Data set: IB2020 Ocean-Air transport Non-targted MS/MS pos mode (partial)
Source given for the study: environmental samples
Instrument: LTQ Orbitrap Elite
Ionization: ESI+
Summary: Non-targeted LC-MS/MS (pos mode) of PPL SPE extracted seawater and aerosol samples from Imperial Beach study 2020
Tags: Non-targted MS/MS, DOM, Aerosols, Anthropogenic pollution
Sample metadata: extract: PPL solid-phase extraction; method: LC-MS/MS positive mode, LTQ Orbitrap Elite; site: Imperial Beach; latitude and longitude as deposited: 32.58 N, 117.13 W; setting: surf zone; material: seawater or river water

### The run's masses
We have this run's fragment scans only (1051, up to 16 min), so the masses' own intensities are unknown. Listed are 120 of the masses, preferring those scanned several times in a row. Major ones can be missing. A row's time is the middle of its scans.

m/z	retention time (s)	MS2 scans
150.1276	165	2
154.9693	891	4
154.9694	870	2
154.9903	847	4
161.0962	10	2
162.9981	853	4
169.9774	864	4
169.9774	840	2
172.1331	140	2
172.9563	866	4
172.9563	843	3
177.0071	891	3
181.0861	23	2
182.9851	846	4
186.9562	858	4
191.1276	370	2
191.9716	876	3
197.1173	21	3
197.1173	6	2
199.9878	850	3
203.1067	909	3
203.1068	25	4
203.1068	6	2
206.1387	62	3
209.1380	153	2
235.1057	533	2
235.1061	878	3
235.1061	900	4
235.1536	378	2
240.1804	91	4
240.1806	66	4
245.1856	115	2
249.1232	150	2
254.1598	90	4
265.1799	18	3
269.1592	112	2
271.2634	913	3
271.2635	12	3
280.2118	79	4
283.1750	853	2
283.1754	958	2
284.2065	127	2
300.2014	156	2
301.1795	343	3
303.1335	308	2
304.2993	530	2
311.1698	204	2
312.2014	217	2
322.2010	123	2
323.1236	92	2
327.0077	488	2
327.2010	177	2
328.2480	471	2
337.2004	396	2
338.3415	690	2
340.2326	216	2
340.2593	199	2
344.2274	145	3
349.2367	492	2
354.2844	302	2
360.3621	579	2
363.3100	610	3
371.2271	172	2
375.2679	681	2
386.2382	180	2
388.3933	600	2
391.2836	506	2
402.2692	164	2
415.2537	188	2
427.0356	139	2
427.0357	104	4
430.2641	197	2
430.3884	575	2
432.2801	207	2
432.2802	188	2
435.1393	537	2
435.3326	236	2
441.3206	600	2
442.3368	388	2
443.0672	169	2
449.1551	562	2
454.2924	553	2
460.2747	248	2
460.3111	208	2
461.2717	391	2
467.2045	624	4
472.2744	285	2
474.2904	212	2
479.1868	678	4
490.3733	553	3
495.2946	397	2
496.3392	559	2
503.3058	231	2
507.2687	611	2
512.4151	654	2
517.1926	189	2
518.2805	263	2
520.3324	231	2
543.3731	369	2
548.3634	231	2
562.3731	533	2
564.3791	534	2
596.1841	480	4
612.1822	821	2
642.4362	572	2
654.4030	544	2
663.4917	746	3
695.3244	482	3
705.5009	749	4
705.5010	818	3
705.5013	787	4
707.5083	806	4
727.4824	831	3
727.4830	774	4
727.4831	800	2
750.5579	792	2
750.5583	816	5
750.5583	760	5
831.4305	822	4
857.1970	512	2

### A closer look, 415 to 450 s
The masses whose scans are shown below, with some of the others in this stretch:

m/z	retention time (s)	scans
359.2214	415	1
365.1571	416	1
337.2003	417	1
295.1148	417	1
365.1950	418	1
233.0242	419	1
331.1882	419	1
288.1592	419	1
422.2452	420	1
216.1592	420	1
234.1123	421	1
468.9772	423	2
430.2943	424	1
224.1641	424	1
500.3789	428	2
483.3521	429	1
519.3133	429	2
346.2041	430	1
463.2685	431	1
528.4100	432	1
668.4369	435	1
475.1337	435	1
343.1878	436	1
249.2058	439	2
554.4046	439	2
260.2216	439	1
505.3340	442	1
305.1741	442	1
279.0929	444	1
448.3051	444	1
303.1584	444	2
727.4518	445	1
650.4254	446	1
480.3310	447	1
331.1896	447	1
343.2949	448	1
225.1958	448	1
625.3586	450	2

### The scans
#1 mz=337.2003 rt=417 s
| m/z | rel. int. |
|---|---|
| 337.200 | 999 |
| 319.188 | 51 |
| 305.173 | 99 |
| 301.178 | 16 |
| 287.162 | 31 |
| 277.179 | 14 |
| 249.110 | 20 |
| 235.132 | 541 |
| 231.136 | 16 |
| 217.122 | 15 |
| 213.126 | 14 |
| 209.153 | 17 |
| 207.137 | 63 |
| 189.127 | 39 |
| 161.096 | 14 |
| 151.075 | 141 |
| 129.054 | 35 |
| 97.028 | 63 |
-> C19H29O5+; most likely C19H28O5 as [M+H]+. No structure assigned.
Peak formulas, by exact mass: 97.028 C5H5O2+; 129.054 C6H9O3+; 151.075 C9H11O2+; 189.127 C13H17O+; 207.137 C13H19O2+; 235.132 C14H19O3+; 287.162 C18H23O3+; 305.173 C18H25O4+ loss of CH4O; 319.188 C19H27O4+ loss of H2O; 337.200 C19H29O5+ (precursor)

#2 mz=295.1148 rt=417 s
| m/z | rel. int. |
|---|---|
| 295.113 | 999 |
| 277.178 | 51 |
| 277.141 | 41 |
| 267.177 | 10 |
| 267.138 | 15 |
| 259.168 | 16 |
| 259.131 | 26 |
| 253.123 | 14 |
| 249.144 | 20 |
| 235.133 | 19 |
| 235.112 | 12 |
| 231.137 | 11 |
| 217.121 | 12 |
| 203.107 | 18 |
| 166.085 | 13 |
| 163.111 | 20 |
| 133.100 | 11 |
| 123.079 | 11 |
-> Ion formula probably C13H20NaO6+. This ion alone may not settle the call.

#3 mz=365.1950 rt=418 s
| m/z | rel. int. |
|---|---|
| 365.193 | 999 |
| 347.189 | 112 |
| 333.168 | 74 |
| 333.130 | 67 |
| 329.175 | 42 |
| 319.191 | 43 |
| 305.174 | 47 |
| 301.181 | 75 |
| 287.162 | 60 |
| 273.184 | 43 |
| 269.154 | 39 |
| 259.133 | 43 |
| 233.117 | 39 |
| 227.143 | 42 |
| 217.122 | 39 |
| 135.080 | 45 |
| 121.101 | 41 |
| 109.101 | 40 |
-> Composition C20H29O6+; not identified further.

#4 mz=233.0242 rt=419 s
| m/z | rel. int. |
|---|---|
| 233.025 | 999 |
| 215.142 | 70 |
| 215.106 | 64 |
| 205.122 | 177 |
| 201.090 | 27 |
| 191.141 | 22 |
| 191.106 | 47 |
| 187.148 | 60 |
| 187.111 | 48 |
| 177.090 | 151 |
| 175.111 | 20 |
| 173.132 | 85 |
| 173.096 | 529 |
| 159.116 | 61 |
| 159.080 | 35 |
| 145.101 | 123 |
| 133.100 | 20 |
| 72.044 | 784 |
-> [M+H]+ of C9H10Cl2N2O, probably Diuron, CN(C)C(=O)Nc1ccc(Cl)c(Cl)c1.

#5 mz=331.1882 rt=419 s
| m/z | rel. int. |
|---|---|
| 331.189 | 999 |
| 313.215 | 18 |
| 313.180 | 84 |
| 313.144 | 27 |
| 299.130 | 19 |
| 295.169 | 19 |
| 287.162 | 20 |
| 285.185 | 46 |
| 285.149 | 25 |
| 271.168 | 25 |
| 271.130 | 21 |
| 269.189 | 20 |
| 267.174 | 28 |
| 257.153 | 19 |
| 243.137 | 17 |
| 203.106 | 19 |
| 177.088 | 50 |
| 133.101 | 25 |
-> By mass alone: 133.101 C10H13+.

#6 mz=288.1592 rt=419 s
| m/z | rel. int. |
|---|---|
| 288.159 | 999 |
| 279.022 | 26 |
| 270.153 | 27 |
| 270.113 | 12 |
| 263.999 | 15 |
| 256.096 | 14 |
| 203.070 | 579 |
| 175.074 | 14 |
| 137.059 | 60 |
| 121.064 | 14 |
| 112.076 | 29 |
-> Composition C17H22NO3+; not identified further.
Peak formulas, by exact mass: 112.076 C6H10NO+; 137.059 C8H9O2+; 203.070 C12H11O3+ loss of C5H11N; 288.159 C17H22NO3+ (precursor)

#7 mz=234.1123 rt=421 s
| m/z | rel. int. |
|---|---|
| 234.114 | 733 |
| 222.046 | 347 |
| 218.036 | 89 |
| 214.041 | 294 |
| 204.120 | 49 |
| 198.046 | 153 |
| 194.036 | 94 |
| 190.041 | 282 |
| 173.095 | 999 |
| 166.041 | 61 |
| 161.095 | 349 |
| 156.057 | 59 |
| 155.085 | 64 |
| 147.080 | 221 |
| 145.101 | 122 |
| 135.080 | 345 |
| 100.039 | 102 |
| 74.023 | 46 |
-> C13H16NO3+; most likely C13H15NO3 as [M+H]+. No structure assigned. Likely class: Phenol ethers.
Peak formulas, by exact mass: 74.023 C2H4NO2+; 100.039 C4H6NO2+; 135.080 C9H11O+ loss of C4H5NO2; 145.101 C11H13+ loss of C2H3NO3; 147.080 C10H11O+ loss of C3H5NO2; 155.085 C12H11+ loss of CH5NO3; 161.095 C11H13O+ loss of C2H3NO2; 173.095 C12H13O+ loss of CH3NO2

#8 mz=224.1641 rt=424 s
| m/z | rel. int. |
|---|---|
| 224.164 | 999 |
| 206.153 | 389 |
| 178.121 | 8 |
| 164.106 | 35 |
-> C13H22NO2+; most likely C13H21NO2 as [M+H]+. No structure assigned.
Peak formulas, by exact mass: 164.106 C10H14NO+ loss of C3H8O; 206.153 C13H20NO+ loss of H2O; 224.164 C13H22NO2+ (precursor)

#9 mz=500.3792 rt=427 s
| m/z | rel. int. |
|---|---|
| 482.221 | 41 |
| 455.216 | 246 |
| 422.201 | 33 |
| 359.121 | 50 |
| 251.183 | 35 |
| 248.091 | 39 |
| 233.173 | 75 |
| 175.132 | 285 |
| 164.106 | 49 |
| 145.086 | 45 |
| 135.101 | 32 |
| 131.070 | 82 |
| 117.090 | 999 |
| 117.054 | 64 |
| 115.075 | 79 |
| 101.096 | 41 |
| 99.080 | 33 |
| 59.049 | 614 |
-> [M+NH4]+ of C24H50O9, probably PPG (8), CC(O)COC(C)COC(C)COC(C)COC(C)COC(C)COC(C)COC(C)CO. Likely class: Organooxygen compounds.
Peak formulas, by exact mass: 59.049 C3H7O+; 101.096 C6H13O+; 115.075 C6H11O2+; 117.054 C5H9O3+; 117.090 C6H13O2+; 131.070 C6H11O3+; 145.086 C7H13O3+; 164.106 C10H14NO+; 175.132 C9H19O3+; 233.173 C12H25O4+
Ranked candidates for C24H50O9 [M+NH4]+: PPG (8), CC(O)COC(C)COC(C)COC(C)COC(C)COC(C)COC(C)COC(C)CO, p=85%; not listed, p=15%

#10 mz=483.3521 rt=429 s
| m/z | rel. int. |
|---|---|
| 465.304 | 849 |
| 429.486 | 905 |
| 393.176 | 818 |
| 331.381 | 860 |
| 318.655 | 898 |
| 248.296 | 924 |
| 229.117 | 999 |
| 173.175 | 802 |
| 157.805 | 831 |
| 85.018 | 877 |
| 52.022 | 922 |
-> Composition C24H51O9+; not identified further. A better scan would help confirm this.

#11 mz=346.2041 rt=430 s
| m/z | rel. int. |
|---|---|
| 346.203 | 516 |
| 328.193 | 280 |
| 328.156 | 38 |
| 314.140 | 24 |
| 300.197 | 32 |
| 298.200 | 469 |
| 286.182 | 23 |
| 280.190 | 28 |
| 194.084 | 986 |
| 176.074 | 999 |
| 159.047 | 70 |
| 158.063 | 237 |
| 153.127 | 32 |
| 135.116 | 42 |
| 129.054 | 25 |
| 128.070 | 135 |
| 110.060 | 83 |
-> Ion formula probably C17H32NO4S+.
Peak formulas, by exact mass: 110.060 C6H8NO+; 128.070 C6H10NO2+; 135.116 C10H15+; 158.063 C7H12NOS+; 159.047 C7H11O2S+; 176.074 C7H14NO2S+; 194.084 C7H16NO3S+; 298.200 C16H28NO4+ loss of CH4S; 328.193 C17H30NO3S+ loss of H2O; 346.203 C17H32NO4S+ (precursor)

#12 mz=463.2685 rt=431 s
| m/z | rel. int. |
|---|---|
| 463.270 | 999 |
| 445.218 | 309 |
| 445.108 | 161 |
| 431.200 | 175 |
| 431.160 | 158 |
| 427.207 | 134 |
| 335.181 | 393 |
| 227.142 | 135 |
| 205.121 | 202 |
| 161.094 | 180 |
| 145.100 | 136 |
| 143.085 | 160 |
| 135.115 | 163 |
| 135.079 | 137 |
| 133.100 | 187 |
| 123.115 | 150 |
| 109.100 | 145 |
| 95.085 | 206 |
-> Ion formula probably C26H39O7+.
Peak formulas, by exact mass: 95.085 C7H11+; 109.100 C8H13+; 123.115 C9H15+; 133.100 C10H13+; 135.115 C10H15+; 143.085 C11H11+; 145.100 C11H13+; 161.094 C11H13O+; 205.121 C13H17O2+; 227.142 C16H19O+; 463.270 C26H39O7+ (precursor)

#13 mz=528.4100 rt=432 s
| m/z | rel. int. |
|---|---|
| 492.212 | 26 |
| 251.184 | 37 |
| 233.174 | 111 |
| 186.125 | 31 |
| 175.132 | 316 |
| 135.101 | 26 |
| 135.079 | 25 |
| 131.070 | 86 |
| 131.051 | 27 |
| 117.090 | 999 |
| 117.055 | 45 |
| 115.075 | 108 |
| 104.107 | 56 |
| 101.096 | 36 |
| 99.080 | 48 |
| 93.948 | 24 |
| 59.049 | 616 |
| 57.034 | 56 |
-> C26H58NO9+; most likely C26H54O9 as [M+NH4]+. No structure assigned. Likely class: Organooxygen compounds.
Peak formulas, by exact mass: 57.034 C3H5O+; 59.049 C3H7O+; 99.080 C6H11O+; 115.075 C6H11O2+; 117.055 C5H9O3+; 117.090 C6H13O2+; 131.070 C6H11O3+; 175.132 C9H19O3+; 233.174 C12H25O4+
Ranked candidates for C26H54O9 [M+NH4]+: CCOC(C)COC(C)COC(C)COC(C)COC(C)COC(C)COC(C)COC(C)CO, p=35%; CCOCC(C)OCC(C)OCC(C)OCC(C)OCC(C)OCC(C)OCC(C)OCC(C)O, p=19%; not listed, p=46%

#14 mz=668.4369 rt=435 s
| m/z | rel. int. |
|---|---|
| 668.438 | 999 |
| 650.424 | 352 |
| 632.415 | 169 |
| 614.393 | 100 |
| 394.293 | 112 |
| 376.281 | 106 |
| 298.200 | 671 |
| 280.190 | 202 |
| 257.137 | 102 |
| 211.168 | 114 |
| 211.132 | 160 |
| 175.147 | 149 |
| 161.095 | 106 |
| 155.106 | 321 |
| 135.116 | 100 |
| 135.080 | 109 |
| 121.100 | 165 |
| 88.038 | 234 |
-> Mass differences fit H2O to 650.424, 2 H2O to 632.415. By mass alone: 155.106 C9H15O2+, 135.080 C9H11O+, 121.100 C9H13+, 88.038 C3H6NO2+.

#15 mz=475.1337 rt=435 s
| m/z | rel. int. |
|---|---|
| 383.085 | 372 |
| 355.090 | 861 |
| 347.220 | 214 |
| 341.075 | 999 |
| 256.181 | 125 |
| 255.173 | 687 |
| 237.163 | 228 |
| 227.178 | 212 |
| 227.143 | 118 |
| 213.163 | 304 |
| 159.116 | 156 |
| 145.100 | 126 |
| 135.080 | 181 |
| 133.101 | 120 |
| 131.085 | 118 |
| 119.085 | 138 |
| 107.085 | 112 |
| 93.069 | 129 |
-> By mass alone: 159.116 C12H15+, 145.100 C11H13+, 135.080 C9H11O+, 133.101 C10H13+, 131.085 C10H11+, 119.085 C9H11+, 107.085 C8H11+, 93.069 C7H9+.

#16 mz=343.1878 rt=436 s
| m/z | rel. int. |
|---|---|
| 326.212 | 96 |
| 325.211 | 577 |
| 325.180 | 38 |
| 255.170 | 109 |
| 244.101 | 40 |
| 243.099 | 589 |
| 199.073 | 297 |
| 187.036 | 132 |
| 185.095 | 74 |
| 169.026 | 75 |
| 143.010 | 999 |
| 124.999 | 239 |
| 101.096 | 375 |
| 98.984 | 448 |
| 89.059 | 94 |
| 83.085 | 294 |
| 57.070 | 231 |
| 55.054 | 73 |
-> [M+H]+ of C14H31O7P; a weak lead is bis(2-butoxyethyl) 2-hydroxyethyl phosphate, CCCCOCCOP(=O)(OCCO)OCCOCCCC or something close to it. Likely class: Organic phosphoric acids and derivatives.
Peak formulas, by exact mass: 55.054 C4H7+; 57.070 C4H9+; 83.085 C6H11+; 89.059 C4H9O2+; 98.984 H4O4P+; 101.096 C6H13O+; 124.999 C2H6O4P+; 143.010 C2H8O5P+; 169.026 C4H10O5P+; 185.095 C13H13O+; 187.036 C4H12O6P+; 199.073 C6H16O5P+; 243.099 C8H20O6P+; 255.170 C11H28O4P+ loss of C3H4O3
Ranked candidates for C14H31O7P [M+H]+: bis(2-butoxyethyl) 2-hydroxyethyl phosphate, CCCCOCCOP(=O)(OCCO)OCCOCCCC, p=39%; CCCCOCCOCCOP(=O)(O)OCCOCCCC (in silico), p=4%; not listed, p=57%

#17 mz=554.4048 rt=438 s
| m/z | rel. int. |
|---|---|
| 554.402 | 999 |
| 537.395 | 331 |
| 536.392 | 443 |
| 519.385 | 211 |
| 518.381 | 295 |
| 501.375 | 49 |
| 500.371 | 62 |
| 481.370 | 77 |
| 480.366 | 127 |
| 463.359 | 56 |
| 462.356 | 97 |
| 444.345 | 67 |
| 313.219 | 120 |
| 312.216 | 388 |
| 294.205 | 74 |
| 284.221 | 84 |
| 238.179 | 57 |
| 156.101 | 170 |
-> C31H56NO7+; most likely C31H55NO7 as [M+H]+. No structure assigned.
Peak formulas, by exact mass: 156.101 C8H14NO2+; 238.179 C14H24NO2+; 284.221 C16H30NO3+; 294.205 C17H28NO3+; 312.216 C17H30NO4+; 444.345 C28H46NO3+; 462.356 C28H48NO4+ loss of C3H8O3; 480.366 C28H50NO5+ loss of C3H6O2; 500.371 C31H50NO4+ loss of 3 H2O; 501.375 C28H53O7+ loss of C3H3N; 518.381 C31H52NO5+ loss of 2 H2O; 536.392 C31H54NO6+ loss of H2O; 554.402 C31H56NO7+ (precursor)

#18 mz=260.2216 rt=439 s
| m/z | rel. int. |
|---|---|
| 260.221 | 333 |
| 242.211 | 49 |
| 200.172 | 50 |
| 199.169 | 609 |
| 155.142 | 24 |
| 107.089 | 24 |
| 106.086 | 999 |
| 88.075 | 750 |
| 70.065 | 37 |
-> [M+H]+ of C14H29NO3, probably N,N-bis(2-hydroxyethyl)decanamide, CCCCCCCCCC(=O)N(CCO)CCO. Likely class: Fatty Acyls.
Peak formulas, by exact mass: 88.075 C4H10NO+; 106.086 C4H12NO2+ (piece *N(CCO)CCO); 199.169 C12H23O2+ loss of C2H7NO; 242.211 C14H28NO2+ loss of H2O; 260.221 C14H30NO3+ (precursor)
Ranked candidates for C14H29NO3 [M+H]+: N,N-bis(2-hydroxyethyl)decanamide, CCCCCCCCCC(=O)N(CCO)CCO, p=77%; not listed, p=23%

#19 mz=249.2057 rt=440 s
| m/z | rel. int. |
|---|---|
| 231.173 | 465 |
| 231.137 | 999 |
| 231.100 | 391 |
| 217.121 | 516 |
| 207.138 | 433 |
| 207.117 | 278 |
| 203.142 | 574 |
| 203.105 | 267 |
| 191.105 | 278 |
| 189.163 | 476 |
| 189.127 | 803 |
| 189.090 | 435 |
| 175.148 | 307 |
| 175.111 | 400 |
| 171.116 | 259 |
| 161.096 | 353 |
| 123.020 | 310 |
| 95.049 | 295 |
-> Ion formula probably C13H29O4+. This spectrum alone may not be enough to confirm it.

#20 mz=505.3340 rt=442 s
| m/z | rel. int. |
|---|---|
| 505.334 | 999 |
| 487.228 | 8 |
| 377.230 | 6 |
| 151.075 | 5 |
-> Ion formula probably C24H50NaO9+. This ion alone may not settle the call.

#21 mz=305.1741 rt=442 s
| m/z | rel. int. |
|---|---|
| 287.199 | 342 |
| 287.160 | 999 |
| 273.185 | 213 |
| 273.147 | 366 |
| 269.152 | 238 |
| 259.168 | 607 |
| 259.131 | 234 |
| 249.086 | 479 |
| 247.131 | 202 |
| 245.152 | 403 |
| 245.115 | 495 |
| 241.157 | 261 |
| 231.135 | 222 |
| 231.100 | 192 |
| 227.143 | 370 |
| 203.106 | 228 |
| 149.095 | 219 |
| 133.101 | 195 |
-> Mass differences fit CH4O to 273.147, CH2O2 to 259.168, C2H4O2 to 245.152, CH2O2 + H2O to 241.157. By mass alone: 149.095 C10H13O+, 133.101 C10H13+.

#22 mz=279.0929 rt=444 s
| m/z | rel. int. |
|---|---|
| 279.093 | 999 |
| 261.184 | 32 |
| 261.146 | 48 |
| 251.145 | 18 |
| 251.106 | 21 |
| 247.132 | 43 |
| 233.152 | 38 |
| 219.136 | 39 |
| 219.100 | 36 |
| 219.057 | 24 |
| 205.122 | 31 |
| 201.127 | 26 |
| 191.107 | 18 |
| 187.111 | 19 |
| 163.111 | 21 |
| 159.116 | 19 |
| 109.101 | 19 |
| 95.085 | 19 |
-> Ion formula probably C18H16OP+. This spectrum alone may not be enough to confirm it.

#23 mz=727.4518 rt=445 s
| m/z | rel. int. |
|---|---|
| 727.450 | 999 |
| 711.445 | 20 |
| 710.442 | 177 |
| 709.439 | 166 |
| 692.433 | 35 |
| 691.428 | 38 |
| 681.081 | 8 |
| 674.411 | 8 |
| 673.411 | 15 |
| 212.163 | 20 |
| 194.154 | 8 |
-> C41H63N2O9+; most likely C41H62N2O9 as [M+H]+. No structure assigned.

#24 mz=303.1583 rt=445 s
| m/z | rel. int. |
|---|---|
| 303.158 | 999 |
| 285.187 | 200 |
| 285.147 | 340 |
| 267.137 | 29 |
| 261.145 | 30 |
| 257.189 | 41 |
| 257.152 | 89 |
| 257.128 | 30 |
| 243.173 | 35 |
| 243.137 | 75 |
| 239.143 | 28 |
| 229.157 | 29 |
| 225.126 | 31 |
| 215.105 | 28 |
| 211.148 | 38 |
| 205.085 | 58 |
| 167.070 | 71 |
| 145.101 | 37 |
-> Composition C18H23O4+; not identified further.
Peak formulas, by exact mass: 145.101 C11H13+; 167.070 C9H11O3+; 205.085 C12H13O3+ loss of C6H10O; 211.148 C16H19+ loss of C2H4O4; 215.105 C14H15O2+ loss of C4H8O2; 225.126 C16H17O+ loss of C2H6O3; 229.157 C16H21O+ loss of C2H2O3; 243.137 C16H19O2+ loss of C2H4O2; 257.152 C17H21O2+ loss of CH2O2; 267.137 C18H19O2+ loss of 2 H2O; 285.147 C18H21O3+ loss of H2O; 303.158 C18H23O4+ (precursor)

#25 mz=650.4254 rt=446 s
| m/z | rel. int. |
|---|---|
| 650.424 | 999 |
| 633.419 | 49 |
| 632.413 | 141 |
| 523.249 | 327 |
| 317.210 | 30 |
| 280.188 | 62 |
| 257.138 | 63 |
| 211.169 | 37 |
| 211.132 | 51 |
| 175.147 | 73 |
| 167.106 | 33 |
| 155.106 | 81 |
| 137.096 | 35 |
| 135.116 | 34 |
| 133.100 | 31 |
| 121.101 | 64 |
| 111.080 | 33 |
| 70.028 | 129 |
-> Ion formula probably C36H60NO9+.
Peak formulas, by exact mass: 70.028 C3H4NO+; 111.080 C7H11O+; 121.101 C9H13+; 133.100 C10H13+; 135.116 C10H15+; 137.096 C9H13O+; 155.106 C9H15O2+; 167.106 C10H15O2+; 175.147 C13H19+; 211.132 C12H19O3+; 211.169 C13H23O2+; 280.188 C16H26NO3+; 317.210 C20H29O3+; 632.413 C36H58NO8+ loss of H2O; 650.424 C36H60NO9+ (precursor)

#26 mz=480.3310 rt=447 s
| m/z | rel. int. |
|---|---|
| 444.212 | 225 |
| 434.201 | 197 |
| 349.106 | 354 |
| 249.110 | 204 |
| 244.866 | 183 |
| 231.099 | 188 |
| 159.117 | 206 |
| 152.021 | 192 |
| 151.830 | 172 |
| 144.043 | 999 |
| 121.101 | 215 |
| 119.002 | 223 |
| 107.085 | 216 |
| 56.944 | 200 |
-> Ion formula probably C27H46NO6+.

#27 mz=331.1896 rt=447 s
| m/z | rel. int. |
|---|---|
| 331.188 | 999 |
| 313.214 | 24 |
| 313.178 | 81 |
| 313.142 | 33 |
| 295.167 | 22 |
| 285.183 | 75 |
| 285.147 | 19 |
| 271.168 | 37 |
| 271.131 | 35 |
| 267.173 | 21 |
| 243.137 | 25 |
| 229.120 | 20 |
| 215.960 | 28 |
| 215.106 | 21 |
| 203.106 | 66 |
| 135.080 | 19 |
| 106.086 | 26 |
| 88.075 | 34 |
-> Composition C20H27O4+; not identified further.
Peak formulas, by exact mass: 135.080 C9H11O+; 203.106 C13H15O2+; 215.106 C14H15O2+; 229.120 C15H17O2+; 243.137 C16H19O2+ loss of C4H8O2; 267.173 C19H23O+ loss of CH2O2 + H2O; 271.168 C18H23O2+ loss of C2H4O2; 285.147 C18H21O3+ loss of C2H6O; 285.183 C19H25O2+ loss of CH2O2; 295.167 C20H23O2+ loss of 2 H2O; 313.178 C20H25O3+ loss of H2O; 331.188 C20H27O4+ (precursor)

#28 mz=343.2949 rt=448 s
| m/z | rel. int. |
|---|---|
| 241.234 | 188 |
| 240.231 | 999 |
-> Composition C19H39N2O3+; not identified further. Likely class: Carboxylic acids and derivatives.
Peak formulas, by exact mass: 240.231 C15H30NO+

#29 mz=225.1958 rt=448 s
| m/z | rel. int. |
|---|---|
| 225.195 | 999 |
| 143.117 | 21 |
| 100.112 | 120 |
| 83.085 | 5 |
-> Dicyclohexylurea, O=C(NC1CCCCC1)NC1CCCCC1; C13H24N2O, [M+H]+. No standard was run. Likely class: Organic carbonic acids and derivatives.
Peak formulas, by exact mass: 83.085 C6H11+ (piece *C1CCCCC1); 100.112 C6H14N+ (piece *NC1CCCCC1); 143.117 C7H15N2O+ (piece *NC(=O)NC1CCCCC1); 225.195 C13H25N2O+ (precursor)
Ranked candidates for C13H24N2O [M+H]+: Dicyclohexylurea, O=C(NC1CCCCC1)NC1CCCCC1, p=98%; not listed, p=2%

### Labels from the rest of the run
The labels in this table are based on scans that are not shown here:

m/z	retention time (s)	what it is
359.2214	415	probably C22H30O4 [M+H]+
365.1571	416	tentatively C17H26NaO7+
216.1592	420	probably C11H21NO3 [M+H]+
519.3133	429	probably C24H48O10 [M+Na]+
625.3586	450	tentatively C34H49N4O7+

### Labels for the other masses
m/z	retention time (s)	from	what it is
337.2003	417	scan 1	probably C19H28O5 [M+H]+
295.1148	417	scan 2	tentatively C13H20NaO6+
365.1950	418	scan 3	probably C20H29O6+
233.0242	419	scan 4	likely Diuron, C9H10Cl2N2O [M+H]+
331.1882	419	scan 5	not assigned
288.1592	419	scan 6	C17H22NO3+
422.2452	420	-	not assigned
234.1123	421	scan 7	probably C13H15NO3 [M+H]+
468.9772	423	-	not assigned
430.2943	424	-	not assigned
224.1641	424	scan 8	probably C13H21NO2 [M+H]+
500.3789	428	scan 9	likely PPG (8), C24H50O9 [M+NH4]+, usually a lab contaminant
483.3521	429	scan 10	probably C24H51O9+
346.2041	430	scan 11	tentatively C17H32NO4S+
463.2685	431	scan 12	tentatively C26H39O7+
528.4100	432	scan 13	probably C26H54O9 [M+NH4]+
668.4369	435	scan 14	not assigned
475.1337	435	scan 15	not assigned
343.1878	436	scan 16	tentatively bis(2-butoxyethyl) 2-hydroxyethyl phosphate or an isomer, C14H31O7P [M+H]+, usually a lab contaminant
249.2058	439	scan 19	tentatively C13H29O4+
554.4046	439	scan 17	probably C31H55NO7 [M+H]+
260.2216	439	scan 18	likely N,N-bis(2-hydroxyethyl)decanamide, C14H29NO3 [M+H]+, usually a lab contaminant
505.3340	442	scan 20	tentatively C24H50NaO9+
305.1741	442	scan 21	not assigned
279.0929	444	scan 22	tentatively C18H16OP+
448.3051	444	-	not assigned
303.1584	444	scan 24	C18H23O4+
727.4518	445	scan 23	probably C41H62N2O9 [M+H]+
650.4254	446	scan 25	tentatively C36H60NO9+
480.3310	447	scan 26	tentatively C27H46NO6+
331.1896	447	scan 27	C20H27O4+
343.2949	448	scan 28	C19H39N2O3+
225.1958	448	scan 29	Dicyclohexylurea, C13H24N2O [M+H]+, usually a lab contaminant